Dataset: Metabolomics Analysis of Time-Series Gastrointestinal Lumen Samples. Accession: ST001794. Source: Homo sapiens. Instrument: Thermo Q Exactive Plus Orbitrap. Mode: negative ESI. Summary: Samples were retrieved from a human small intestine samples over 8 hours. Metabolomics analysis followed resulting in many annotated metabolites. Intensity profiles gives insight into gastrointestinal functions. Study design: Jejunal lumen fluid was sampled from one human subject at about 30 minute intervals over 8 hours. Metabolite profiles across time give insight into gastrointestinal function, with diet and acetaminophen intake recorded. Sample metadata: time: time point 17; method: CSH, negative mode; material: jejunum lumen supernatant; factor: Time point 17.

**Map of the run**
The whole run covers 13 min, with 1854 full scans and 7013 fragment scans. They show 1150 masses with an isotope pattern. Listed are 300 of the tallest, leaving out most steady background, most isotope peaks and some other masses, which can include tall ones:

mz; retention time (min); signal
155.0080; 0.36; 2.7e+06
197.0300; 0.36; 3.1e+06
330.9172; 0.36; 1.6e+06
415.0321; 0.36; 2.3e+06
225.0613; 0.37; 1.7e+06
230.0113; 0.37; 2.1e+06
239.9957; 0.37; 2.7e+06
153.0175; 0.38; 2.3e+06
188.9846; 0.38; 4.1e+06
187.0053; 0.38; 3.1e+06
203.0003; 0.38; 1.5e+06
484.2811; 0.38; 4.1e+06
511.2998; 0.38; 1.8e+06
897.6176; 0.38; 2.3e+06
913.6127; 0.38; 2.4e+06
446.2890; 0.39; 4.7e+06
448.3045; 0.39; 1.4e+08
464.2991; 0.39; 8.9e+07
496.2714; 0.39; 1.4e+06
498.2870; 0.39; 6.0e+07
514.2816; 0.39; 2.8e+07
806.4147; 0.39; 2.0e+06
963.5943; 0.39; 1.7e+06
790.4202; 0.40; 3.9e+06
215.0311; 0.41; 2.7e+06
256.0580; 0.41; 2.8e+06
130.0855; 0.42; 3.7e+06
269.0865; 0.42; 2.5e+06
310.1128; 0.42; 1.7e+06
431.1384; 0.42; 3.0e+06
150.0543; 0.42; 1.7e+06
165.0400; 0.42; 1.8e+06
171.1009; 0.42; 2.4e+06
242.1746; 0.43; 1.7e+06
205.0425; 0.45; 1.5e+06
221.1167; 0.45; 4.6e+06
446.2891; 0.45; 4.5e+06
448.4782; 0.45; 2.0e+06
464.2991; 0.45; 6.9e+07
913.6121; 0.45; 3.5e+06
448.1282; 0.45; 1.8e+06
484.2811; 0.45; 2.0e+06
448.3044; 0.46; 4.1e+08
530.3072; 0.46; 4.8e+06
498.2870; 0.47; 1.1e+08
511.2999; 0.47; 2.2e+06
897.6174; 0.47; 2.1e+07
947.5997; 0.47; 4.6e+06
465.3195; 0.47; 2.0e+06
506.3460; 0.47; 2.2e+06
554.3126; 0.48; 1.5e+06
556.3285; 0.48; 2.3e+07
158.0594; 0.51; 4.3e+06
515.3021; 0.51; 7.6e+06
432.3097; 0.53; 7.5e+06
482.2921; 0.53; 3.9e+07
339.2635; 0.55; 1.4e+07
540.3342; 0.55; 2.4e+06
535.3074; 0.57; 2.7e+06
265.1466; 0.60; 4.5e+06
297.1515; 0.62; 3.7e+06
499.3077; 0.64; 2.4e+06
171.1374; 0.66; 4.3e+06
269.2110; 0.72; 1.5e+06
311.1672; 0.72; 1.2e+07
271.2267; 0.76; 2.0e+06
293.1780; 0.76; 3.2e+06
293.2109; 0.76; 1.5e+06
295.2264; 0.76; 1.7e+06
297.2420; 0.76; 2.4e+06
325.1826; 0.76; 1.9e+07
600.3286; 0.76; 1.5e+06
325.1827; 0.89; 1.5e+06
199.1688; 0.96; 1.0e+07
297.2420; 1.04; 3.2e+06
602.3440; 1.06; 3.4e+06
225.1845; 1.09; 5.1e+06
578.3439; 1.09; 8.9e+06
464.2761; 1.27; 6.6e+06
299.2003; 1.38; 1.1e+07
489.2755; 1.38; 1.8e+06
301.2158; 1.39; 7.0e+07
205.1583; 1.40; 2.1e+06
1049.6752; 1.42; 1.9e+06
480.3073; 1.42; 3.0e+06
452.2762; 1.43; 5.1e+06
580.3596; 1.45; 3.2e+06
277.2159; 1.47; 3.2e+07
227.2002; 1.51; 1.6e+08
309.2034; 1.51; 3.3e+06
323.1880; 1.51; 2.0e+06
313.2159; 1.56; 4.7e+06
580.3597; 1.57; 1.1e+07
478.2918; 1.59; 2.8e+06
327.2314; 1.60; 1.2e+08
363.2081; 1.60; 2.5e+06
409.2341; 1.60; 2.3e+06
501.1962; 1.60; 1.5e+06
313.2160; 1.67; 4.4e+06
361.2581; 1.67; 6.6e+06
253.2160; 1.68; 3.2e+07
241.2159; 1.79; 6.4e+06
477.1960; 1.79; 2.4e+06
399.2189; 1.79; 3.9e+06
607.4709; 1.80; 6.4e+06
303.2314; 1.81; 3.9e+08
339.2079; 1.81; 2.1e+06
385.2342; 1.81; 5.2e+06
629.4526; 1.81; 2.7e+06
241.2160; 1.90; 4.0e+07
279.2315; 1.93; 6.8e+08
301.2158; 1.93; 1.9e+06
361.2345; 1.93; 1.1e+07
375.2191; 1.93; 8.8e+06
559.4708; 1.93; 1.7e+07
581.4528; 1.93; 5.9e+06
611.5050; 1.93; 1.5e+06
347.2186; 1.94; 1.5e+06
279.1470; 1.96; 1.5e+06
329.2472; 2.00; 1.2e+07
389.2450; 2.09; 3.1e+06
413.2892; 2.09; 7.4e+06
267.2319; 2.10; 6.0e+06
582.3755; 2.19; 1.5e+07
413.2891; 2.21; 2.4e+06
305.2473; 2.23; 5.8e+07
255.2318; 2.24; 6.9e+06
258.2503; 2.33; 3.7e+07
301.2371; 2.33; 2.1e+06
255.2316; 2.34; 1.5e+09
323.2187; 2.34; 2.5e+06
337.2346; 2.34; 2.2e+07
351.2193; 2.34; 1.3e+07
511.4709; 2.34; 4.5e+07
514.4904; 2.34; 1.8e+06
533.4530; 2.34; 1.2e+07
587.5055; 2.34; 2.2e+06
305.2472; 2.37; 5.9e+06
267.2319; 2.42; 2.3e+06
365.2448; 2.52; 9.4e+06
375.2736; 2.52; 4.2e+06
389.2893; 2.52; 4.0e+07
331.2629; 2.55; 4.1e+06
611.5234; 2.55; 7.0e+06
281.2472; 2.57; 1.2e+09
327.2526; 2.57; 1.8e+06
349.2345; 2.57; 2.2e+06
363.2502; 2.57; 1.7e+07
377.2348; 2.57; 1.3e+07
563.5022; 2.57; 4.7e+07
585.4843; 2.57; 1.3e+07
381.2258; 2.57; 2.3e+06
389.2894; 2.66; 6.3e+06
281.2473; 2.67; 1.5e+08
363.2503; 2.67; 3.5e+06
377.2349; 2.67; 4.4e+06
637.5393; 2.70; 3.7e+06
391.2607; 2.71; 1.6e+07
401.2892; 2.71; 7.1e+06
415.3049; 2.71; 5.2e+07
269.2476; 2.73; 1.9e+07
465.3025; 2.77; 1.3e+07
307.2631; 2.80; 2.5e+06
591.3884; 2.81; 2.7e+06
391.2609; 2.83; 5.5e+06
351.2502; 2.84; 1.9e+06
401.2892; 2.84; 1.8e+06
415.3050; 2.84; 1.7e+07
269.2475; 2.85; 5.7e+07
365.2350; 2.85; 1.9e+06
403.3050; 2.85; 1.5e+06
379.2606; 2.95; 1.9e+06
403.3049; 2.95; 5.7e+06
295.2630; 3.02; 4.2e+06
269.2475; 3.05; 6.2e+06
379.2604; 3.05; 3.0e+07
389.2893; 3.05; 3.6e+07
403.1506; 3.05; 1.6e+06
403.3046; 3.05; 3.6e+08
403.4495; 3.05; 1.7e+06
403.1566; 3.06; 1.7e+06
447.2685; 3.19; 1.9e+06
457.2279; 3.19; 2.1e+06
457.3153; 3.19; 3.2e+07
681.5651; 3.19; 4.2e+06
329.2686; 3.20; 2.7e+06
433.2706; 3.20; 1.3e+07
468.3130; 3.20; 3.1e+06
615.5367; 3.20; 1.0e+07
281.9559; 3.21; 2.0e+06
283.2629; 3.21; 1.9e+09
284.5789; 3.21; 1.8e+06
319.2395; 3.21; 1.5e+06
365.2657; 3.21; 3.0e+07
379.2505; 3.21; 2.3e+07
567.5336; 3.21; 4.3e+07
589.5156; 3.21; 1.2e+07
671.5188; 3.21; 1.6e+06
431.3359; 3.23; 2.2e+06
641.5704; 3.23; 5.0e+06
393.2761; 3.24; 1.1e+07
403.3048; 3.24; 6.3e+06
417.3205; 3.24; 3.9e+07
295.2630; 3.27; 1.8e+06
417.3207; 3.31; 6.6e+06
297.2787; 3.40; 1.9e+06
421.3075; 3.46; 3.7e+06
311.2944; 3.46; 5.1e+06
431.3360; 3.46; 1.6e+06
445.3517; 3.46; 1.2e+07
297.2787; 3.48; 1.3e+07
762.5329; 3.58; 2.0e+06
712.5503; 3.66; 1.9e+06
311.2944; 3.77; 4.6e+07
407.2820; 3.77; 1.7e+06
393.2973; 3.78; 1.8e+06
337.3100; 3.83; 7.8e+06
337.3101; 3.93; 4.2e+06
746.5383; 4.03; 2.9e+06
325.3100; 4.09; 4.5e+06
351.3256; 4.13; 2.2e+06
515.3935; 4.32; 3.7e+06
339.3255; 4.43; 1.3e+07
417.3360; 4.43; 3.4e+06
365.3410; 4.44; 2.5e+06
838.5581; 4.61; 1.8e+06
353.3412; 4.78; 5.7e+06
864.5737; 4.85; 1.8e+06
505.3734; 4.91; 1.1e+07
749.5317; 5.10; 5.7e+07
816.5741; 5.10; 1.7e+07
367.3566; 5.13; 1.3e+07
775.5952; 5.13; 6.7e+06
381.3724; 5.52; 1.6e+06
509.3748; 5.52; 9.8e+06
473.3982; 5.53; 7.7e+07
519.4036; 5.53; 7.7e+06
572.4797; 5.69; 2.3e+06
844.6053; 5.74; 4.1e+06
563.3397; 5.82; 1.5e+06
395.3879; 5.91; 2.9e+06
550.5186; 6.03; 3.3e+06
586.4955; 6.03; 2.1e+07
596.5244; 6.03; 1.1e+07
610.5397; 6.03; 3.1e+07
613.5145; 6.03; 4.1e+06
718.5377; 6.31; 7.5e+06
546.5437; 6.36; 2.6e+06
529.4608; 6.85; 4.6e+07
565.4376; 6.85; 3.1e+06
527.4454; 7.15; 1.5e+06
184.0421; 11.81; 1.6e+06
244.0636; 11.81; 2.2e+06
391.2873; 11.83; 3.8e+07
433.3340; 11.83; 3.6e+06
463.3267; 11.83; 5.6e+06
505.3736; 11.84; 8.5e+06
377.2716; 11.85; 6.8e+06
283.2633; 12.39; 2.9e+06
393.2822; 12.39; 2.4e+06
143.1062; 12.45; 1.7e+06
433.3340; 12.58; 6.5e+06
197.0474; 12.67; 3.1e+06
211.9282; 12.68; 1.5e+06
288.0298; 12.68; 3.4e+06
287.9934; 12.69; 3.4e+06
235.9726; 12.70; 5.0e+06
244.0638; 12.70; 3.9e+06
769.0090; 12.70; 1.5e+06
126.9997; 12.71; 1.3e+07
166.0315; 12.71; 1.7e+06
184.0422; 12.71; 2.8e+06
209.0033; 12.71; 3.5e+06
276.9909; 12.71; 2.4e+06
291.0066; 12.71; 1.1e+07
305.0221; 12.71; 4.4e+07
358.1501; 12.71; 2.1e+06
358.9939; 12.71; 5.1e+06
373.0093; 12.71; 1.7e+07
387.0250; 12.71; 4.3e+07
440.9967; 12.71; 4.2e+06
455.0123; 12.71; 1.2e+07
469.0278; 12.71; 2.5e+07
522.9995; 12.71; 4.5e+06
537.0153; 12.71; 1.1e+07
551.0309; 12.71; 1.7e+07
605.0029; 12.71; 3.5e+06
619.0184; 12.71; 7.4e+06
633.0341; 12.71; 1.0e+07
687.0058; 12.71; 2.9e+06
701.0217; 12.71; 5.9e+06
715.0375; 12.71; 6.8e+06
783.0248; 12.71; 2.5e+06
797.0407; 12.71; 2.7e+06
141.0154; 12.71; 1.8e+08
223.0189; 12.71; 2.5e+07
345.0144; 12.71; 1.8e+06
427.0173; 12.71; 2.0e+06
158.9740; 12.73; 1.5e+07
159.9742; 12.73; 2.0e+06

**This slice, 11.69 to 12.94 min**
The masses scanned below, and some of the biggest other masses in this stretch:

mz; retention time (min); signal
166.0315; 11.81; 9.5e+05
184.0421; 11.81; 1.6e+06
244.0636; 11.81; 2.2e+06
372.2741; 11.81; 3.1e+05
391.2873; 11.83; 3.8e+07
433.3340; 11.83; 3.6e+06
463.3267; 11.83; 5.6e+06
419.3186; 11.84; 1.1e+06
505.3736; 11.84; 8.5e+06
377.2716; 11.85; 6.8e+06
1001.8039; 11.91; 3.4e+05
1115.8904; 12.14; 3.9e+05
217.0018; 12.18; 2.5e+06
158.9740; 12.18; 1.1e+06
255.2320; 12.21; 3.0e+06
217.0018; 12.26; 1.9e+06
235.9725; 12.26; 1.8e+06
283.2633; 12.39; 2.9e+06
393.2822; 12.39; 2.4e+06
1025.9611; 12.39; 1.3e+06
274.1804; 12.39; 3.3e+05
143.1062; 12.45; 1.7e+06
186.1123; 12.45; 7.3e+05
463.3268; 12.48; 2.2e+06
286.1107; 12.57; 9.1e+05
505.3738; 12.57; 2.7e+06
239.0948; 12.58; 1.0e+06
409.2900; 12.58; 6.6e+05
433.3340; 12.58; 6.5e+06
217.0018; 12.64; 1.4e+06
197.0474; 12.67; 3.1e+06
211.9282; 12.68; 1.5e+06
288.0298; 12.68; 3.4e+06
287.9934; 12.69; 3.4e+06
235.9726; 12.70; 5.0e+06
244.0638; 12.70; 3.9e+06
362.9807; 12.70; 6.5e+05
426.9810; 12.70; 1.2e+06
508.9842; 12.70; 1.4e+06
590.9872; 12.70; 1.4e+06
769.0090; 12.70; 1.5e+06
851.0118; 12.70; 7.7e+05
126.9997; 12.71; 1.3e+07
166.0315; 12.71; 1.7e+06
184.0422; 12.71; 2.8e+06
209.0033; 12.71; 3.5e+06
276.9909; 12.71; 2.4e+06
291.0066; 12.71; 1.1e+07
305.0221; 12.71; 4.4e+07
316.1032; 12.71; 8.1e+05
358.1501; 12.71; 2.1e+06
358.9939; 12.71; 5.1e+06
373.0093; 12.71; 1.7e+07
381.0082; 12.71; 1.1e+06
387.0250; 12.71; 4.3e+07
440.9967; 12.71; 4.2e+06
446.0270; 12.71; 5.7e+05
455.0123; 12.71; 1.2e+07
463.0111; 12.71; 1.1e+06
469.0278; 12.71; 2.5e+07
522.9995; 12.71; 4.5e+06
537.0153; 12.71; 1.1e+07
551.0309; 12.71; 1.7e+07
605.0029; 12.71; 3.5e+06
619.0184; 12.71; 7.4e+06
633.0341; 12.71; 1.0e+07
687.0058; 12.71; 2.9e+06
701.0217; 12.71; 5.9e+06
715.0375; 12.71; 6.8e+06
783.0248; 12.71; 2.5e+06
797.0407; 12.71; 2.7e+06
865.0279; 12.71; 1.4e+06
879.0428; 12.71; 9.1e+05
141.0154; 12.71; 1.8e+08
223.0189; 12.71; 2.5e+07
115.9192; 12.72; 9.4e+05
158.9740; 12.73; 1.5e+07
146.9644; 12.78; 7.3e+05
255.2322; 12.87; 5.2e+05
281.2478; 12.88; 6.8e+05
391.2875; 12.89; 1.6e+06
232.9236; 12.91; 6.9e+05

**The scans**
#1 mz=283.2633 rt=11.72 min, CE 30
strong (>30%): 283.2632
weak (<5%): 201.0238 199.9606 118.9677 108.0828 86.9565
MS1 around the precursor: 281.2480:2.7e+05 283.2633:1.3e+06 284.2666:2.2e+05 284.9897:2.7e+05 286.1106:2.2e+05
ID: Ion formula C18H35O2-; adduct and structure open.

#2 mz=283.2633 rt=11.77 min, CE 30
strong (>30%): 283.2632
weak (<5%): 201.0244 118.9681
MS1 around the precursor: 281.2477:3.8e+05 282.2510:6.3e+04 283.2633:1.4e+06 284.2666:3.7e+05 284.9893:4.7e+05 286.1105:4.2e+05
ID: Tentative composition C18H35O2-.

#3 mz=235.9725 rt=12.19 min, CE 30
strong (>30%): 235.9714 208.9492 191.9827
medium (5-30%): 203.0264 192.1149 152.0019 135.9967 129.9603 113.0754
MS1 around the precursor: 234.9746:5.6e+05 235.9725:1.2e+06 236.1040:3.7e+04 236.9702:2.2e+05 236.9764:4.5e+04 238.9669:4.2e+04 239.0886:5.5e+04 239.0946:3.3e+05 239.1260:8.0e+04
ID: Reads as inorganic or metal-containing ion.

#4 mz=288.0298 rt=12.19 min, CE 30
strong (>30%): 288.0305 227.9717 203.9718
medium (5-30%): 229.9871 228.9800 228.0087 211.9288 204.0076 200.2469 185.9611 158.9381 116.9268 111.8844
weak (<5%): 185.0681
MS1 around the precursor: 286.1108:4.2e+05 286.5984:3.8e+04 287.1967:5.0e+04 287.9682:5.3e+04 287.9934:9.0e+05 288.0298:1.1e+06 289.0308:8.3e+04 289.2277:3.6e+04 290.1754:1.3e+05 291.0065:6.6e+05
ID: Reads as inorganic or metal-containing ion.

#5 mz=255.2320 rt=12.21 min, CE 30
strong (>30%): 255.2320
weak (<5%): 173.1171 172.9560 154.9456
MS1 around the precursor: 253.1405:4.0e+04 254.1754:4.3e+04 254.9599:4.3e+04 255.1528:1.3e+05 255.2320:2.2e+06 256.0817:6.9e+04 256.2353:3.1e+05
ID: Tentative composition C16H31O2-.

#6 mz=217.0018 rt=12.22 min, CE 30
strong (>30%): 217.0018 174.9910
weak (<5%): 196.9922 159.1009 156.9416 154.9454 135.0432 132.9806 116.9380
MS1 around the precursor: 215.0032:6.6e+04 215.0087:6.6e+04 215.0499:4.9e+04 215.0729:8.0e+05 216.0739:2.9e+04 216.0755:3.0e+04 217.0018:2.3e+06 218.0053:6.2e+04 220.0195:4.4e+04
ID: Neutral losses: C2H2O to 174.9910. Formula candidates: C7H6ClN2O4-, score 0.17. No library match.

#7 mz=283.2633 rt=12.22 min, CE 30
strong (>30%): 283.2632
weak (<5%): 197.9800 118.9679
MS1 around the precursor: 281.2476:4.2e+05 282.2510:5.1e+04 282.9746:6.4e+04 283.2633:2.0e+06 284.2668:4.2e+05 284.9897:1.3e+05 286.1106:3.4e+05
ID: Ion formula C18H35O2-; adduct and structure open. A better scan would help confirm this.

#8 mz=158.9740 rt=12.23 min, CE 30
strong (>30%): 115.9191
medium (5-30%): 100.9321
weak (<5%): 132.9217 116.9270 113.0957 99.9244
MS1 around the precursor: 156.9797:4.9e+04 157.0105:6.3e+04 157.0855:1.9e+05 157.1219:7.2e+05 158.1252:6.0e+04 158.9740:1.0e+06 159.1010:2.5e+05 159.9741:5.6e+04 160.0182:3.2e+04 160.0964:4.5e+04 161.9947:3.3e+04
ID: Reads as inorganic or metal-containing ion.

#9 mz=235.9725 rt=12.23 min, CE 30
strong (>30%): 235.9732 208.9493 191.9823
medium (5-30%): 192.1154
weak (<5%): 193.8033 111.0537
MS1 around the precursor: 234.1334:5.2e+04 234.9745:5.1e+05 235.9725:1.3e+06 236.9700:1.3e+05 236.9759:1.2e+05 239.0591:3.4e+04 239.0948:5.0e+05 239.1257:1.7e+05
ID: Reads as inorganic or metal-containing ion.

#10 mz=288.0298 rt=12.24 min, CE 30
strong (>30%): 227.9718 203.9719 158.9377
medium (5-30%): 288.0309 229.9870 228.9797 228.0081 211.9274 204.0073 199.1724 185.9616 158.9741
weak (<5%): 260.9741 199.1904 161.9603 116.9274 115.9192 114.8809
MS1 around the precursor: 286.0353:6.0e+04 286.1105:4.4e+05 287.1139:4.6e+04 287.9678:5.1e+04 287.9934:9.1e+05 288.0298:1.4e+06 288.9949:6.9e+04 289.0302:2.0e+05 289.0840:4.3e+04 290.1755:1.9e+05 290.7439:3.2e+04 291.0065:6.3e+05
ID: Reads as inorganic or metal-containing ion.

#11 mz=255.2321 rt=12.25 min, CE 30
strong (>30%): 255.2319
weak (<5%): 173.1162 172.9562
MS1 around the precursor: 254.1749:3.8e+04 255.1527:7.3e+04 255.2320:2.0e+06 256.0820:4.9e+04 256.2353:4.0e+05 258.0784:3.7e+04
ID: Ion formula C16H31O2-; adduct and structure open. A better scan would help confirm this.

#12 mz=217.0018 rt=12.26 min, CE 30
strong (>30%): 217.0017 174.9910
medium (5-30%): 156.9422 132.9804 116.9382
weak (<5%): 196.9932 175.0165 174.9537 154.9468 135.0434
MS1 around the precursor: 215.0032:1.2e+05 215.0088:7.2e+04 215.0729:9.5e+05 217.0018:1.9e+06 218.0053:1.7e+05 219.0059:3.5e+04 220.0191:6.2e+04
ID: Neutral losses: C2H2O to 174.9910. Formula candidates: C6H6N2O5P-, score 0.10. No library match.

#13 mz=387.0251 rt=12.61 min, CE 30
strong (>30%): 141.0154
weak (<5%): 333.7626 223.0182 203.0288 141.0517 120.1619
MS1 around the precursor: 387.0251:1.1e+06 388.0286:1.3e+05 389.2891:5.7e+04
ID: Likely salt cluster ion: C10H15O10Na4-.

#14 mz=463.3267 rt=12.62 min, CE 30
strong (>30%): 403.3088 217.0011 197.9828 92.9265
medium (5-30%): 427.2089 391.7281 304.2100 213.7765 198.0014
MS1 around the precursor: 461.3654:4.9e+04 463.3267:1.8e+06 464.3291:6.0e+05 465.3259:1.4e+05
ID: Tentative composition C24H47O8-. A better scan would help confirm this.

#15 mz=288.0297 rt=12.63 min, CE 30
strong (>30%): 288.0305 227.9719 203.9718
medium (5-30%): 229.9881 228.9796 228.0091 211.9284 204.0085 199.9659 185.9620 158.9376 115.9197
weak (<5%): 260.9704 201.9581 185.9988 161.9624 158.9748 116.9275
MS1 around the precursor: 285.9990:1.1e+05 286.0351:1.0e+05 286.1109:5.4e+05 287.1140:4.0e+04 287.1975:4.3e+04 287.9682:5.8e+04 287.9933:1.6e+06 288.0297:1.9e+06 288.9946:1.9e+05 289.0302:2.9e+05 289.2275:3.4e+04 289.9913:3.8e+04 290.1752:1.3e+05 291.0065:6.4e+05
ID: Reads as inorganic or metal-containing ion.

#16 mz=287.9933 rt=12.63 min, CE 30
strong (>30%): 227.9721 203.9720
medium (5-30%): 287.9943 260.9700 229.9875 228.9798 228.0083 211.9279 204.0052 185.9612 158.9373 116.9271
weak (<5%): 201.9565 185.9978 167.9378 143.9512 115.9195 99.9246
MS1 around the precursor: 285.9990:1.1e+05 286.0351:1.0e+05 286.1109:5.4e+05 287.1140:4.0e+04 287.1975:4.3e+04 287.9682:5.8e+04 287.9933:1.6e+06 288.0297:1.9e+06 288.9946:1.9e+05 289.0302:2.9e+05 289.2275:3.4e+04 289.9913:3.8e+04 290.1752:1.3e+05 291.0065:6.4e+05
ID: Reads as inorganic or metal-containing ion. The spectrum may be mixed.

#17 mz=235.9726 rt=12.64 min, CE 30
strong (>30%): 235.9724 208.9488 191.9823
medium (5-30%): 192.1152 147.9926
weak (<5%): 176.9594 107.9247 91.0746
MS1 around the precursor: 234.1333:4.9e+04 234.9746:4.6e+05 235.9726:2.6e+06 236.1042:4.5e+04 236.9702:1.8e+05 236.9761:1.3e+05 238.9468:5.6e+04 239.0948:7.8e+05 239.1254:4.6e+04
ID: Reads as inorganic or metal-containing ion.

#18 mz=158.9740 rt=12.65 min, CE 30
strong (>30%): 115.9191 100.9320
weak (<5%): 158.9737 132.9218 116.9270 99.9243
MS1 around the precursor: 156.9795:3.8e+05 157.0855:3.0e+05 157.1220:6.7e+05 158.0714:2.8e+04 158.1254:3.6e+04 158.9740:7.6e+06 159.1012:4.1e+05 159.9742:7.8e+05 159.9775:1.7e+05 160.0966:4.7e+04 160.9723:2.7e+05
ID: Reads as inorganic or metal-containing ion.

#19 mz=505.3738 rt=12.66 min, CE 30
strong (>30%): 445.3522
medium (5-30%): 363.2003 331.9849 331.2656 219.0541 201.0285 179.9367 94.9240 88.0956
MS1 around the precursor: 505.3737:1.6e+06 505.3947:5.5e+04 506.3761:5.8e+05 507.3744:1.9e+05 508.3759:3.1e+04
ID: Neutral losses: C2H4O2 to 445.3522. Tentative composition C27H53O8-. A better scan would help confirm this.

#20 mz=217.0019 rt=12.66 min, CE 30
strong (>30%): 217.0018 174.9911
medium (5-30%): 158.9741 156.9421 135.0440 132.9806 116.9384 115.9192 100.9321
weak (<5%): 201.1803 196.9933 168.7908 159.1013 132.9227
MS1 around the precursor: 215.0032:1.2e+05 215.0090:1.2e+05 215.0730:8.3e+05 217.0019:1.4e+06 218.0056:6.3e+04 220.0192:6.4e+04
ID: Neutral losses: C2H2O to 174.9911. Formula candidates: C6H6N2O5P-, score 0.09. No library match.

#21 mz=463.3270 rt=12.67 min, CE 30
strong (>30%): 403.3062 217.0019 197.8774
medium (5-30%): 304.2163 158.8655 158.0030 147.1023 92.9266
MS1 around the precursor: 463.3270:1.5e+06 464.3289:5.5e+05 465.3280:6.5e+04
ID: Neutral losses: C2H4O2 to 403.3062. Tentative composition C24H47O8-. A better scan would help confirm this. Some main peaks are unassigned, so the spectrum may be mixed.

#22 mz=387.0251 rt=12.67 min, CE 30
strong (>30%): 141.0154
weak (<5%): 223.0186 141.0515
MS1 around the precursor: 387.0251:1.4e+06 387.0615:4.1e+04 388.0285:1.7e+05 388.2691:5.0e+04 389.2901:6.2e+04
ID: Likely salt cluster ion: C10H15O10Na4-.

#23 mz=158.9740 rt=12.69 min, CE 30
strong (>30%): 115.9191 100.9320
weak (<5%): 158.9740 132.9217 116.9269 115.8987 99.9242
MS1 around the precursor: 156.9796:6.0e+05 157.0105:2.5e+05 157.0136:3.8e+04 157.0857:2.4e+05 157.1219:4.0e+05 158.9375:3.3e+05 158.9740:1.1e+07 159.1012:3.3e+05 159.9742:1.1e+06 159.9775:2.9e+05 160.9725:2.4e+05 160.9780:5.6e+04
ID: Reads as inorganic or metal-containing ion.

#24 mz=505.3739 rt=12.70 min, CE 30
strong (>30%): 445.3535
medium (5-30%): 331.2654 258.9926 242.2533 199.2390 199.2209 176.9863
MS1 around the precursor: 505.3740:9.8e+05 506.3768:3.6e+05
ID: Tentative composition C27H53O8-. Some main peaks are unassigned, so the spectrum may be mixed.

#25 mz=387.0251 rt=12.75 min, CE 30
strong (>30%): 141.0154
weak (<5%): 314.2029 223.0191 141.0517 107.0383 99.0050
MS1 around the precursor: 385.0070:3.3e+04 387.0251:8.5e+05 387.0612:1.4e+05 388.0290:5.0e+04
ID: Likely salt cluster ion: C10H15O10Na4-.

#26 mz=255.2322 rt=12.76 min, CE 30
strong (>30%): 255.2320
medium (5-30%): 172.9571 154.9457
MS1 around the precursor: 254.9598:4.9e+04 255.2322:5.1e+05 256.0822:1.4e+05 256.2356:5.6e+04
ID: Tentative composition C16H31O2-.

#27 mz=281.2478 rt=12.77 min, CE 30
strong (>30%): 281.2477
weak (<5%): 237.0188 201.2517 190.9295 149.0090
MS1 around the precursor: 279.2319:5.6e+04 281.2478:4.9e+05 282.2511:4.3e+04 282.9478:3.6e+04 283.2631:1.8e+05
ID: Ion formula C18H33O2-; adduct and structure open.

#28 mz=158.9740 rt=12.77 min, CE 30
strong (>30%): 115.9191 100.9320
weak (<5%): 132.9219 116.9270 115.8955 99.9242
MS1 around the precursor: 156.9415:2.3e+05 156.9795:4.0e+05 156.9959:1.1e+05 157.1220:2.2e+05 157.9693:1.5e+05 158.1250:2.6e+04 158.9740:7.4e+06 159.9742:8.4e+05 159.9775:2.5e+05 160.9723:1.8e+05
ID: Reads as inorganic or metal-containing ion.

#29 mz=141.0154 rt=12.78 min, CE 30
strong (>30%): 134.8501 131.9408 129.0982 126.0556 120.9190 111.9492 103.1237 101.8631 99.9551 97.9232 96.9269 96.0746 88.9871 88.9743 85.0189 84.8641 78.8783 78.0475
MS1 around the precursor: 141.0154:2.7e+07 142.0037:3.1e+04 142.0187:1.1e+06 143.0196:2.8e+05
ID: Reads as inorganic or metal-containing ion.

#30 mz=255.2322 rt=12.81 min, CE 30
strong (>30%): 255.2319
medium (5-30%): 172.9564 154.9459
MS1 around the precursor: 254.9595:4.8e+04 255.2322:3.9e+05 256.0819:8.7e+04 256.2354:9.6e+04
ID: Tentative composition C16H31O2-.

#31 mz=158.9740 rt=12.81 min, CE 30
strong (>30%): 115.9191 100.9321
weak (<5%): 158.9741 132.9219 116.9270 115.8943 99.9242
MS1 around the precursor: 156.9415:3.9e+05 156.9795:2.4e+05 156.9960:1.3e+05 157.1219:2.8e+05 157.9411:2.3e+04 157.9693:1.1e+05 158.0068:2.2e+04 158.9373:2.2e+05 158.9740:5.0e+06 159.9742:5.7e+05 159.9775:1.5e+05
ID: Reads as inorganic or metal-containing ion.

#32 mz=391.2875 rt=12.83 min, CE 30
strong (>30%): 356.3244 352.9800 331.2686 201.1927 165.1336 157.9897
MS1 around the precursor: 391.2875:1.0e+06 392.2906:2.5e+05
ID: Tentative composition C21H43O4S-. A better scan would help confirm this. Some main peaks are unassigned, so the spectrum may be mixed.

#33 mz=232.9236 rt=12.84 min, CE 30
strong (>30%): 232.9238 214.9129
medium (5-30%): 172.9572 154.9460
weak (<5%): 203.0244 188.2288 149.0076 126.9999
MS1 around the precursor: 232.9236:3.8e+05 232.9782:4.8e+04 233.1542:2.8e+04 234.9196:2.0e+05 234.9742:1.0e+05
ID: Reads as inorganic or metal-containing ion.

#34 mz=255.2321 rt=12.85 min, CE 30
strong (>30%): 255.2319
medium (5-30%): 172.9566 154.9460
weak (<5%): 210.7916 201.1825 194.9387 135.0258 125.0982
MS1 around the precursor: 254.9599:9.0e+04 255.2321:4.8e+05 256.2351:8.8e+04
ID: Tentative composition C16H31O2-.

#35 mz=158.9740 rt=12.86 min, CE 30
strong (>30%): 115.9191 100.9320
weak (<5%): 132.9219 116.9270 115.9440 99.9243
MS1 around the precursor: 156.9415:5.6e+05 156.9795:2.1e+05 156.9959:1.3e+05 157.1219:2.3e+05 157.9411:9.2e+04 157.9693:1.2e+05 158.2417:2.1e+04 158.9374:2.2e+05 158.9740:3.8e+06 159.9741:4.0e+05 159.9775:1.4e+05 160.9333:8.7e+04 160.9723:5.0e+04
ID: Reads as inorganic or metal-containing ion.

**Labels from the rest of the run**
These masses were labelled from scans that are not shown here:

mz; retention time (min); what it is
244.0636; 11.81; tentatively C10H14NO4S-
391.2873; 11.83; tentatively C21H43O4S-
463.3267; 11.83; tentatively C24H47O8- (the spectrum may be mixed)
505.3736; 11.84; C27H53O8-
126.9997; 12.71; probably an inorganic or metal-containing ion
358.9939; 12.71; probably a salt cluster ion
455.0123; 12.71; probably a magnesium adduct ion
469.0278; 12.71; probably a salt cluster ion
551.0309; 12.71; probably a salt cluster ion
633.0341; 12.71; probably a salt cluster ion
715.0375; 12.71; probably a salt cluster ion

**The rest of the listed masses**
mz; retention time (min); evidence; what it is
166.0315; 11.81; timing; probably [M-H-H2O]- of the molecule that gives 244.0636 (tentatively C8H11NO2S)
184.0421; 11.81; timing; probably [M-H]- of the molecule that gives 244.0636 (tentatively C8H11NO2S)
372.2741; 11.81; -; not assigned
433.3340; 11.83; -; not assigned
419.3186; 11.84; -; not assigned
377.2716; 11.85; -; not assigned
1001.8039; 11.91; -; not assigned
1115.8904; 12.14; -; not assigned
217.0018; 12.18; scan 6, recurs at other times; not assigned (perhaps background, or a peak's tail)
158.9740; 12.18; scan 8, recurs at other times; probably an inorganic or metal-containing ion (perhaps background, or a peak's tail)
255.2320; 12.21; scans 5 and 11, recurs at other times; tentatively C16H31O2- (perhaps background, or a peak's tail)
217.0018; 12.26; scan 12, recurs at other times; not assigned (perhaps background, or a peak's tail)
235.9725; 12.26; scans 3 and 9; probably an inorganic or metal-containing ion
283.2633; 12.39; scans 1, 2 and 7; probably C18H35O2-
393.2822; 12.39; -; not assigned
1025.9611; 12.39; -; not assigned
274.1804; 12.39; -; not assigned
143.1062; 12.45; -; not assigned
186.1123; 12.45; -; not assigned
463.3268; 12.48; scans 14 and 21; tentatively C24H47O8-
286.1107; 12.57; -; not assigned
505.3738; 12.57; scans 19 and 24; tentatively C27H53O8-
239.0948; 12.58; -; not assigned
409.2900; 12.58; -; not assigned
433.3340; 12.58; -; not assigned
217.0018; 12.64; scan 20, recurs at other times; not assigned (perhaps background, or a peak's tail)
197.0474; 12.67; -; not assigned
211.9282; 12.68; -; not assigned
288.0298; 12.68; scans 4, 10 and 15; probably an inorganic or metal-containing ion
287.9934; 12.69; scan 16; probably an inorganic or metal-containing ion
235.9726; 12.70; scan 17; probably an inorganic or metal-containing ion
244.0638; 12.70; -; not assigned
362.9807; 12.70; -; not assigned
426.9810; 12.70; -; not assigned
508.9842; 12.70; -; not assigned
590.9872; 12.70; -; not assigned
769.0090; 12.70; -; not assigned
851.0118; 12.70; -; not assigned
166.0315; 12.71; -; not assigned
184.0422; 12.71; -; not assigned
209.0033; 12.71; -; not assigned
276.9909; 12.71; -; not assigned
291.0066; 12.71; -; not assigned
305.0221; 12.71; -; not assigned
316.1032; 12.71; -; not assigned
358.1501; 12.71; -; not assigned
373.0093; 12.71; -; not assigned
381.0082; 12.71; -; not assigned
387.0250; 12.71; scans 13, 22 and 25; probably a salt cluster ion
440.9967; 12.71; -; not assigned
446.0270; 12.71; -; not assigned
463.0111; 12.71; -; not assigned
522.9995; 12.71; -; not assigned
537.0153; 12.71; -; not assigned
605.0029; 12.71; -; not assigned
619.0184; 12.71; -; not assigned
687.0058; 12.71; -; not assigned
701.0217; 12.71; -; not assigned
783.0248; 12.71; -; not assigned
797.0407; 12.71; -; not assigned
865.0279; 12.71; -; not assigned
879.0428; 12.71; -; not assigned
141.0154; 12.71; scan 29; probably an inorganic or metal-containing ion
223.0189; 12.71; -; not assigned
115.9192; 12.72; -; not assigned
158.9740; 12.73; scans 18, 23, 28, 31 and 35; probably an inorganic or metal-containing ion
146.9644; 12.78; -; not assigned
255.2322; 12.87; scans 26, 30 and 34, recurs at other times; tentatively C16H31O2- (perhaps background, or a peak's tail)
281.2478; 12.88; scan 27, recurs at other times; probably C18H33O2- (perhaps background, or a peak's tail)
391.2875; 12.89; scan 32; tentatively C21H43O4S- (the spectrum may be mixed)
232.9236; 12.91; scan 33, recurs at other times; probably an inorganic or metal-containing ion (perhaps background, or a peak's tail)

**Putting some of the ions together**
- At 11.81 min, 3 masses probably come from one molecule, C8H11NO2S: 244.0636 [M+CH3COO]-, 184.0421 [M-H]- and 166.0315 [M-H-H2O]-.